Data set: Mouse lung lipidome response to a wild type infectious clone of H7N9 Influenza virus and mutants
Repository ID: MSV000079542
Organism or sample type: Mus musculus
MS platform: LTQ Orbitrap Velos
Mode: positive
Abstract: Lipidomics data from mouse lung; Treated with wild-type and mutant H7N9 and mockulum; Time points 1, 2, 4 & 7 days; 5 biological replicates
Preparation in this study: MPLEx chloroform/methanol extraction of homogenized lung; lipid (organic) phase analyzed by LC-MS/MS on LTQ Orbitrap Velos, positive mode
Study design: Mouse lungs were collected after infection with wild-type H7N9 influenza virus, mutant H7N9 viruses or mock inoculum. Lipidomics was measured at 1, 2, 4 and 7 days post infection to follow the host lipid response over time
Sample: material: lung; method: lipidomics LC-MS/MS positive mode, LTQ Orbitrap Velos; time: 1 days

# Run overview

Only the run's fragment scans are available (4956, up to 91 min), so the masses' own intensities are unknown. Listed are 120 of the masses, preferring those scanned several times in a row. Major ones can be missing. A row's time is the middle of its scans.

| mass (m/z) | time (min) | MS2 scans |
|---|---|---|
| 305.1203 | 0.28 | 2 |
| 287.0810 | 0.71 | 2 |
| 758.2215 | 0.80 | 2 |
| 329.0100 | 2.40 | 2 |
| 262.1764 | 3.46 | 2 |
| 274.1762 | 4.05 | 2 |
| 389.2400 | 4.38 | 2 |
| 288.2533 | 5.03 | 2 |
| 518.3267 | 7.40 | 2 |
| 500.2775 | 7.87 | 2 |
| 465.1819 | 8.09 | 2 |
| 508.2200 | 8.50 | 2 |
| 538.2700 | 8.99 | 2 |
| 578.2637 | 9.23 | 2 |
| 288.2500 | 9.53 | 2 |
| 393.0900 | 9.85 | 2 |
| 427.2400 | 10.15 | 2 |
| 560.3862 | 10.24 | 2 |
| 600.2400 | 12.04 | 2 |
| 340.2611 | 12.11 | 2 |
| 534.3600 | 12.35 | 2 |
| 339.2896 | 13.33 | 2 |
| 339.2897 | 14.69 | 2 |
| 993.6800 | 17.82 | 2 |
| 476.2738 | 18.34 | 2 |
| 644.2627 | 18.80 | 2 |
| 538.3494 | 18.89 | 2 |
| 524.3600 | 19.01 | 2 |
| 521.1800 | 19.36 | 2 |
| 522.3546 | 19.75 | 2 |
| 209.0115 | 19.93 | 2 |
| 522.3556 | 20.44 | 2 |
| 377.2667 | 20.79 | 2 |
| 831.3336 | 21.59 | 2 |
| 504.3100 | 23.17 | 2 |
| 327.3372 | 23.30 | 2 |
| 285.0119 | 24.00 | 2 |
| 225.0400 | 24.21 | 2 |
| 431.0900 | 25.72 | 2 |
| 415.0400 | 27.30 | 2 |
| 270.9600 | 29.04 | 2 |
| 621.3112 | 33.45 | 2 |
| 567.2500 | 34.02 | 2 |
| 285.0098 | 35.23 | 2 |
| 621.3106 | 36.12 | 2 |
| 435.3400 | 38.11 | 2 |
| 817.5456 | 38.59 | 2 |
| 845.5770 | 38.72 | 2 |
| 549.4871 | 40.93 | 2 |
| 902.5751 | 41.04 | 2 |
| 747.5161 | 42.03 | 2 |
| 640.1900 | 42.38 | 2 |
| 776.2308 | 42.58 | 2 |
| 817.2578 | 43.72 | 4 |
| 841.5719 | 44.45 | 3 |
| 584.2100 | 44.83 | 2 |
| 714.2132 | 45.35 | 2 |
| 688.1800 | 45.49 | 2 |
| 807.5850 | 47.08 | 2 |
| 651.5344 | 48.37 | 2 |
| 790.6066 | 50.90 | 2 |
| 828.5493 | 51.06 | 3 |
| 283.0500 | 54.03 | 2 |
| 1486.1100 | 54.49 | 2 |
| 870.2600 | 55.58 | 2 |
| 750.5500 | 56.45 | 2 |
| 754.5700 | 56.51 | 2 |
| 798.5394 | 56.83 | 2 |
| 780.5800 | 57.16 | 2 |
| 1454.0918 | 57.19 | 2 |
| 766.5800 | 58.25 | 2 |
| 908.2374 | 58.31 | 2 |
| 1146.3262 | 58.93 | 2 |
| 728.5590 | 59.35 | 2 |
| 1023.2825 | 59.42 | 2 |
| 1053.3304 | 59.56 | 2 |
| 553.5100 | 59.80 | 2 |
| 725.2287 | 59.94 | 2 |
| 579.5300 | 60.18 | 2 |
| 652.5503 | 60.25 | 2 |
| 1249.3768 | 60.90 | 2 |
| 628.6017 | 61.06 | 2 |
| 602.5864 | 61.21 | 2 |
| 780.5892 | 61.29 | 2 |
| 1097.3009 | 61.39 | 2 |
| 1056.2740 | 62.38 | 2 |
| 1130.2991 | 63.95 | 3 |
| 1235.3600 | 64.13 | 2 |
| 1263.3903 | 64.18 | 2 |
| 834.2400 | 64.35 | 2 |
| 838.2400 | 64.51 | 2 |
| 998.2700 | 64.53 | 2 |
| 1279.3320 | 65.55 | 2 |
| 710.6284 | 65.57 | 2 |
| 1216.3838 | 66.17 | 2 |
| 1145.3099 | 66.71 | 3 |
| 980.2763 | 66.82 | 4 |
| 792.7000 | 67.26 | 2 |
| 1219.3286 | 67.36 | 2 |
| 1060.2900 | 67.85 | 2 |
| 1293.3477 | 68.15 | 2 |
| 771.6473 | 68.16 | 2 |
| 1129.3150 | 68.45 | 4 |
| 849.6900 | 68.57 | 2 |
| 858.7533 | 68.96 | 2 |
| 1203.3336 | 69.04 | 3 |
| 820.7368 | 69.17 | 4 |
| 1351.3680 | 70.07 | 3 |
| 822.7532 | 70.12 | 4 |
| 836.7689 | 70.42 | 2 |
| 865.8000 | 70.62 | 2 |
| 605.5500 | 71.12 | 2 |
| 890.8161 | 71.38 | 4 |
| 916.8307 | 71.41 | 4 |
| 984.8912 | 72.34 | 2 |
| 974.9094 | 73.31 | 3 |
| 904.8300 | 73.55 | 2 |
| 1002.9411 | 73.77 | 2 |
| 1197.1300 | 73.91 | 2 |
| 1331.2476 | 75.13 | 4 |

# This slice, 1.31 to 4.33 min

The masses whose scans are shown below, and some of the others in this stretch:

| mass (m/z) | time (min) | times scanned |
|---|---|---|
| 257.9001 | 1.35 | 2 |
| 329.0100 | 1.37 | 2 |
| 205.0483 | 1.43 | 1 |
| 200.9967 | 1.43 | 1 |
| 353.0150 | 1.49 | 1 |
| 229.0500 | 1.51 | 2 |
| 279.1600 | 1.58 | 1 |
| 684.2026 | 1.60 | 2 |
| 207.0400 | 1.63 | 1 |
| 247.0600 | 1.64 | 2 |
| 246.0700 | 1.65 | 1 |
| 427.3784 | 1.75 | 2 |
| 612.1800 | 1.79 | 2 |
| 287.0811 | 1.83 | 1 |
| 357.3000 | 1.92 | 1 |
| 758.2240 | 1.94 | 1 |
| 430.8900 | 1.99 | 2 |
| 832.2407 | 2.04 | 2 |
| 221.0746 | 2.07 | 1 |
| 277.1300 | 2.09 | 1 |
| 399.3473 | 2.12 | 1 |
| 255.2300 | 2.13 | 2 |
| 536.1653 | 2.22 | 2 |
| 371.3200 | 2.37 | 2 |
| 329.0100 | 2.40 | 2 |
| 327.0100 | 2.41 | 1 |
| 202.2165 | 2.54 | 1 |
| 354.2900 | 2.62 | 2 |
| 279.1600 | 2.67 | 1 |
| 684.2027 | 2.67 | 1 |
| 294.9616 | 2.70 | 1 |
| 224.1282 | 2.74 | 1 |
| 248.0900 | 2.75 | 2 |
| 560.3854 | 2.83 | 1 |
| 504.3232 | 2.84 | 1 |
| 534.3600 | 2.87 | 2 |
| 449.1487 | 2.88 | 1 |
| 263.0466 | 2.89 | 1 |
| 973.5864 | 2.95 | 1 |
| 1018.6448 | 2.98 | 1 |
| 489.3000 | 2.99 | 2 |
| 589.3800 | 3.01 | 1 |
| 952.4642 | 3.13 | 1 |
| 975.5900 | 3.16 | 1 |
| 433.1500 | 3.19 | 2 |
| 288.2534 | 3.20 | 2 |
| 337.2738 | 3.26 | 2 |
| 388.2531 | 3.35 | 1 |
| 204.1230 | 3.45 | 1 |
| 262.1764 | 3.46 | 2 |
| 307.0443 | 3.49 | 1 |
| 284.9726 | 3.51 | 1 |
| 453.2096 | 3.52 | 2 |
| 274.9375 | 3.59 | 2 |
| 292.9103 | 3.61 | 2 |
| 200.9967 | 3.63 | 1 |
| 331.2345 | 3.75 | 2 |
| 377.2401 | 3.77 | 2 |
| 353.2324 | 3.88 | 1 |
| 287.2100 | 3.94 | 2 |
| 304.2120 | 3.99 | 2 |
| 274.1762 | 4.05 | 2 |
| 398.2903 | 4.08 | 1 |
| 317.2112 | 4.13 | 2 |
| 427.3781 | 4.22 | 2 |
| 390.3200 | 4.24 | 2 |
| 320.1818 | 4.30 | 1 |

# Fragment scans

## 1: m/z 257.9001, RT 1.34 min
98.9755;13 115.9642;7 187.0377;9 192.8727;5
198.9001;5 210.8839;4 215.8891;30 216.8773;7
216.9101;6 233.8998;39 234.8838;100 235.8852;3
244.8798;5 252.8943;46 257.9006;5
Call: Likely inorganic or metal-containing ion.

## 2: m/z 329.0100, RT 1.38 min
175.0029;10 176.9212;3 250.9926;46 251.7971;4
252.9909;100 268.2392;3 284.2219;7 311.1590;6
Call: Candidate ion formulas, none certain: C11H10ClN4O4S+ 0.19.

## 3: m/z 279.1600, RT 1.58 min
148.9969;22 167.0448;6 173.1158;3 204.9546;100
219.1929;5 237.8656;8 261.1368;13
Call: Ion formula probably C16H23O4+. This scan alone may not settle the call. Much of the strong signal is not assigned to this ion.

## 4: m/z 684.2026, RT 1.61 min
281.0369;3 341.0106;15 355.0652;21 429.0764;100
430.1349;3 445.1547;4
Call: Likely siloxane background ion. This scan alone may not settle the call.

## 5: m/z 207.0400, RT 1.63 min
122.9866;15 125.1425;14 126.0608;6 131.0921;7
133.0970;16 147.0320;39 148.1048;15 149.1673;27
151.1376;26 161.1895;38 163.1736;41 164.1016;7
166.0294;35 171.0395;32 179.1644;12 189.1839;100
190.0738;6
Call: Unassigned.

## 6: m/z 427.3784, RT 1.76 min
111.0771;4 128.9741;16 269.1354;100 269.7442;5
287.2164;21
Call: Ion formula C26H51O4+; adduct and structure open. This scan alone may not settle the call. Much of the strong signal is not assigned to this ion.

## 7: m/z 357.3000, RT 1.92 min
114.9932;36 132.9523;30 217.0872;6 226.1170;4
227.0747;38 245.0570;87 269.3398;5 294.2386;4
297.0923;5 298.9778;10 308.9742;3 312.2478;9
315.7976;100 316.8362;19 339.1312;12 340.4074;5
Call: Ion formula probably C21H41O4+. This scan alone may not settle the call. Much of the strong signal is not assigned to this ion.

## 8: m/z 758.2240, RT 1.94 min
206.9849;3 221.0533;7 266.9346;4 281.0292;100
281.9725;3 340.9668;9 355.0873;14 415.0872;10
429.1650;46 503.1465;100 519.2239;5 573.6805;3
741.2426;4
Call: Likely siloxane background ion. This scan alone may not settle the call.

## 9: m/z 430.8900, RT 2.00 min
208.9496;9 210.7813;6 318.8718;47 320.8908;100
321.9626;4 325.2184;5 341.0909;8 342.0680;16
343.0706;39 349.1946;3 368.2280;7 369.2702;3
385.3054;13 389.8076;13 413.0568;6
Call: Likely inorganic or metal-containing ion. This scan alone may not settle the call.

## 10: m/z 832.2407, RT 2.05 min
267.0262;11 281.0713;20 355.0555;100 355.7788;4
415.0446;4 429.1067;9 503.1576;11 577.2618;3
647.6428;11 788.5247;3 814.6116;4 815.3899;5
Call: Likely siloxane background ion. This scan alone may not settle the call.

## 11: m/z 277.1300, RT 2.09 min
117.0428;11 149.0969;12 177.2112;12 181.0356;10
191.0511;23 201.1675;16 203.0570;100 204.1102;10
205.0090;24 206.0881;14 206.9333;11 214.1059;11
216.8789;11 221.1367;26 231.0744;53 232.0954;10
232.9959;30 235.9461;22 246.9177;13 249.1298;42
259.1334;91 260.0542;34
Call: By mass alone: 149.0969 C10H13O+.

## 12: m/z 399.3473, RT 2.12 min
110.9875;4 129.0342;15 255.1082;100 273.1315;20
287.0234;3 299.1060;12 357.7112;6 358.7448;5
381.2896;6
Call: Ion formula probably C24H47O4+. This scan alone may not settle the call. Much of the strong signal is not assigned to this ion.

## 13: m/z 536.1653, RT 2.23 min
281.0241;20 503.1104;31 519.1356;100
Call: Likely siloxane background ion. This scan alone may not settle the call.

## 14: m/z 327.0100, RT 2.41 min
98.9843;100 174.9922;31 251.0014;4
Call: Ion formula probably C9H19Cl3O4P+.
Possible structures for C9H18Cl3O4P [M+H]+ (probability): Tris(2-chloropropyl) phosphate, CC(Cl)COP(=O)(OCC(C)Cl)OCC(C)Cl, p=39%; Tris(1-chloro-2-propyl)phosphate, CC(CCl)OP(=O)(OC(C)CCl)OC(C)CCl, p=17%; bis(1-chloropropan-2-yl) 2-chloropropyl phosphate, CC(Cl)COP(=O)(OC(C)CCl)OC(C)CCl, p=6%; 1-chloropropan-2-yl bis(2-chloropropyl) phosphate, CC(Cl)COP(=O)(OCC(C)Cl)OC(C)CCl, p=4%; Tris(3-chloropropyl) phosphate, O=P(OCCCCl)(OCCCCl)OCCCCl, p=4%; something else, p=30%

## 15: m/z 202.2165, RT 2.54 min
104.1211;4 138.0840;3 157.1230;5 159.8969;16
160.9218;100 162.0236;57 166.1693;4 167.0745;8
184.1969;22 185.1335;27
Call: Ion formula probably C12H28NO+. Much of the strong signal is not assigned to this ion.

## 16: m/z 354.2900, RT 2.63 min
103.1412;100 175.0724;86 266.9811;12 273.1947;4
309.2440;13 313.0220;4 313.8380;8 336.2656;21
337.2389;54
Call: Likely siloxane background ion. This scan alone may not settle the call.

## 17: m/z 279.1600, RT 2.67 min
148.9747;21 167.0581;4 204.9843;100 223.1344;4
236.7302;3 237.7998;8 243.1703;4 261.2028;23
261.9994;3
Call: Ion formula probably C16H23O4+. This scan alone may not settle the call. Much of the strong signal is not assigned to this ion.

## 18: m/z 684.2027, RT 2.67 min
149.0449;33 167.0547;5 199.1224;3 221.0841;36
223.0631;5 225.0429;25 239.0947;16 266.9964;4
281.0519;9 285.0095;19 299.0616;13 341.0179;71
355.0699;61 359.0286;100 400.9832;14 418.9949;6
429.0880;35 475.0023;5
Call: Likely siloxane background ion.

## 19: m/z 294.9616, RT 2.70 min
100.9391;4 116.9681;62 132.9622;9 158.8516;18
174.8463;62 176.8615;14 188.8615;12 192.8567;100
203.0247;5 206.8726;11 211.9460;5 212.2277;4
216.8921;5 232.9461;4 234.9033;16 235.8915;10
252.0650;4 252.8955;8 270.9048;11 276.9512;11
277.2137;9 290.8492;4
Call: Likely inorganic or metal-containing ion.

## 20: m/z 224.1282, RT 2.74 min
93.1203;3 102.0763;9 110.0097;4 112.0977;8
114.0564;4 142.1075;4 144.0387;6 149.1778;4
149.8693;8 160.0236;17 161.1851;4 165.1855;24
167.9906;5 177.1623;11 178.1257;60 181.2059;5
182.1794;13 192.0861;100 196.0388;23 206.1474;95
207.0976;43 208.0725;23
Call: Ion formula probably C12H18NO3+. Much of the strong signal is not assigned to this ion.

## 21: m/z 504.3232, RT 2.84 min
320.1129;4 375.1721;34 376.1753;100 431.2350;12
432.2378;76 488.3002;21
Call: Ion formula C29H47NO4P+; adduct and structure open. Another ion of the same compound would help confirm this. Much of the strong signal is not assigned to this ion.

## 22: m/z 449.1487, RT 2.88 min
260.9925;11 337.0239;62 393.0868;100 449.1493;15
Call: Ion formula probably C19H31O8P2+. This scan alone may not settle the call.
Peaks: 449.1493 C19H31O8P2+ precursor; 393.0868 C15H23O8P2+ (C4H8 lost); 337.0239 C11H15O8P2+; 260.9925 C5H11O8P2+
Possible structures for C19H30O8P2 [M+H]+ (probability): CC(C)(C)c1ccc(OP2(=O)OCC3(COP(=O)(O)OC3)CO2)c(C(C)(C)C)c1, p=32%; something else, p=68%

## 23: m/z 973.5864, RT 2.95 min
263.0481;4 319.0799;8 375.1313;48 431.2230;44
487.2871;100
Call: C58H87O8P2+; most likely C29H43O4P as [2M+H]+. No structure assigned. Another ion of the same compound would help confirm this.
Peaks: 431.2230 C28H31O4+

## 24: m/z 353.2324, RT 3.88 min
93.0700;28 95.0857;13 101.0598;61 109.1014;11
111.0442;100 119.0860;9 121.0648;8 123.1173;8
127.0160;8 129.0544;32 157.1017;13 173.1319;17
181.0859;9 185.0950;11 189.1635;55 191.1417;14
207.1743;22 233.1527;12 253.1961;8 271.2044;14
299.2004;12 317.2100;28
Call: Ion formula probably C20H33O5+.
Peaks: 317.2100 C20H29O3+ (2 H2O lost); 299.2004 C20H27O2+ (3 H2O lost); 271.2044 C19H27O+; 253.1961 C19H25+; 233.1527 C15H21O2+; 207.1743 C14H23O+; 189.1635 C14H21+; 181.0859 C10H13O3+; 173.1319 C13H17+; 157.1017 C12H13+; 129.0544 C6H9O3+; 123.1173 C9H15+; 121.0648 C8H9O+; 119.0860 C9H11+; 111.0442 C6H7O2+; 109.1014 C8H13+; 101.0598 C5H9O2+; 95.0857 C7H11+; 93.0700 C7H9+

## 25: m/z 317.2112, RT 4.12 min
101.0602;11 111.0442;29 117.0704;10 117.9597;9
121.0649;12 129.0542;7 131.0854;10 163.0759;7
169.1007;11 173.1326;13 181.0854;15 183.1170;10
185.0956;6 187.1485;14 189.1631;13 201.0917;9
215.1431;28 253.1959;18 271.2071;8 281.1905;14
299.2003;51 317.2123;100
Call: Ion formula C20H29O3+; adduct and structure open.
Peaks: 317.2123 C20H29O3+ precursor; 299.2003 C20H27O2+ (H2O lost); 281.1905 C20H25O+ (2 H2O lost); 271.2071 C19H27O+ (CH2O2 lost); 253.1959 C19H25+ (CH2O2 + H2O lost); 215.1431 C15H19O+; 201.0917 C13H13O2+; 189.1631 C14H21+; 187.1485 C14H19+; 185.0956 C13H13O+; 183.1170 C14H15+; 181.0854 C10H13O3+; 173.1326 C13H17+; 169.1007 C13H13+; 163.0759 C10H11O2+; 131.0854 C10H11+; 129.0542 C6H9O3+; 121.0649 C8H9O+; 117.0704 C9H9+; 111.0442 C6H7O2+; 101.0602 C5H9O2+

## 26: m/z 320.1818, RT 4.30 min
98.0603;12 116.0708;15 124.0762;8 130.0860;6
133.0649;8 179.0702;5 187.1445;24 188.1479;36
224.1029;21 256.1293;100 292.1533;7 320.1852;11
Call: By mass alone: 124.0762 C7H10NO+, 116.0708 C5H10NO2+, 98.0603 C5H8NO+.

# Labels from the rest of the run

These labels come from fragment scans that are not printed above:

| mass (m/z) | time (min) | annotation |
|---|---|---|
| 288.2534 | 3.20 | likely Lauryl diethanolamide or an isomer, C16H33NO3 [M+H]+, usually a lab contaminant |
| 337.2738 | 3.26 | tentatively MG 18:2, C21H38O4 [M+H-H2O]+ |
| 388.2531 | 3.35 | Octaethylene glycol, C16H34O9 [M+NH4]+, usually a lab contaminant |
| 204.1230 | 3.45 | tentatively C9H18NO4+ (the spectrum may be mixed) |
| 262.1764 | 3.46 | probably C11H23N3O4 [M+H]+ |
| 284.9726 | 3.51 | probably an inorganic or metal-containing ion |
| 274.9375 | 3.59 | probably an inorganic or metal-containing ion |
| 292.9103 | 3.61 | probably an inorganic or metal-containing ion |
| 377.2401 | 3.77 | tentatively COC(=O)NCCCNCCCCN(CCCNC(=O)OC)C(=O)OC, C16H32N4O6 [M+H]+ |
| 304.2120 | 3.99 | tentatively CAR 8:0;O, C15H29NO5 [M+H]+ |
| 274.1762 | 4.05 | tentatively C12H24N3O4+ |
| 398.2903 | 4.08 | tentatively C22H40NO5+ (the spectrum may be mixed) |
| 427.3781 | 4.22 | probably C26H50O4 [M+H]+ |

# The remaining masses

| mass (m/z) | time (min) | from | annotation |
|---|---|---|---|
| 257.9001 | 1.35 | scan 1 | probably an inorganic or metal-containing ion |
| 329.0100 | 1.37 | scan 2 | not assigned |
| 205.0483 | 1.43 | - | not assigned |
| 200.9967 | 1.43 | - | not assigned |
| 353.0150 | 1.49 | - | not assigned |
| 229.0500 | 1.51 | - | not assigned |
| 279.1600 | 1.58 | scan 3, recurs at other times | tentatively C16H23O4+ (the spectrum may be mixed) (perhaps background, or a peak's tail) |
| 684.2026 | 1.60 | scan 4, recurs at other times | probably a siloxane background ion (perhaps background, or a peak's tail) |
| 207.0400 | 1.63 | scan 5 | not assigned |
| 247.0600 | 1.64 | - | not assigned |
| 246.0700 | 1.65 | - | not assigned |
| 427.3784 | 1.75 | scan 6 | probably C26H51O4+ (the spectrum may be mixed) |
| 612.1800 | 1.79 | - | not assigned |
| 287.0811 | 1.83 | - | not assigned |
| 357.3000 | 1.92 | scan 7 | tentatively C21H41O4+ (the spectrum may be mixed) |
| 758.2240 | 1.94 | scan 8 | probably a siloxane background ion |
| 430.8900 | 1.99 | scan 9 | probably an inorganic or metal-containing ion |
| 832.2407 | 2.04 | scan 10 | probably a siloxane background ion |
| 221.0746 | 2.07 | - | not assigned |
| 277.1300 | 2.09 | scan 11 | not assigned |
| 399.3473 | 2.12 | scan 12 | tentatively C24H47O4+ (the spectrum may be mixed) |
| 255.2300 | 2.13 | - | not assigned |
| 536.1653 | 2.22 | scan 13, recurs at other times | probably a siloxane background ion (perhaps background, or a peak's tail) |
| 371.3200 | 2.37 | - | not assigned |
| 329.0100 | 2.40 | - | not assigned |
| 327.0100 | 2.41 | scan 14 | tentatively C9H19Cl3O4P+ |
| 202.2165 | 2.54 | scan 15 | tentatively C12H28NO+ (the spectrum may be mixed) |
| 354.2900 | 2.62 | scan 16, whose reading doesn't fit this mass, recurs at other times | not assigned (perhaps background, or a peak's tail) |
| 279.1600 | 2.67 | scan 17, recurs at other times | tentatively C16H23O4+ (the spectrum may be mixed) (perhaps background, or a peak's tail) |
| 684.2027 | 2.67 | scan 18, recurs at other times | probably a siloxane background ion (perhaps background, or a peak's tail) |
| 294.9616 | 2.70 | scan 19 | probably an inorganic or metal-containing ion |
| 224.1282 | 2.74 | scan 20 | tentatively C12H18NO3+ (the spectrum may be mixed) |
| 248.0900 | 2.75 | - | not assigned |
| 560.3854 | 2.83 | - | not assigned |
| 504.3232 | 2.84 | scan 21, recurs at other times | probably C29H47NO4P+ (the spectrum may be mixed) (perhaps background, or a peak's tail) |
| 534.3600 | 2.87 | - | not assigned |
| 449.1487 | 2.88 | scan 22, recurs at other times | tentatively C19H31O8P2+ (perhaps background, or a peak's tail) |
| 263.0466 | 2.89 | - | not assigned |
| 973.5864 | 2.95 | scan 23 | probably C29H43O4P [2M+H]+ |
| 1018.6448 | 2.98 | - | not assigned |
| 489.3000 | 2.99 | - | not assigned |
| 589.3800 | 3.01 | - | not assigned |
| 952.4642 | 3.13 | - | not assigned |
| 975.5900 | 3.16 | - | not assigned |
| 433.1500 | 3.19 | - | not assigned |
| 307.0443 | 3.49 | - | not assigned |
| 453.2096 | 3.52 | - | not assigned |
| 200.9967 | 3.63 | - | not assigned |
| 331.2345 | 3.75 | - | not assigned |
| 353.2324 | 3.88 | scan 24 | tentatively C20H33O5+ |
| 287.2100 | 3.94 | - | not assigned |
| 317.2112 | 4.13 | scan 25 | C20H29O3+ |
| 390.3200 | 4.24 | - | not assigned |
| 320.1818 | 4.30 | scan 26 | not assigned |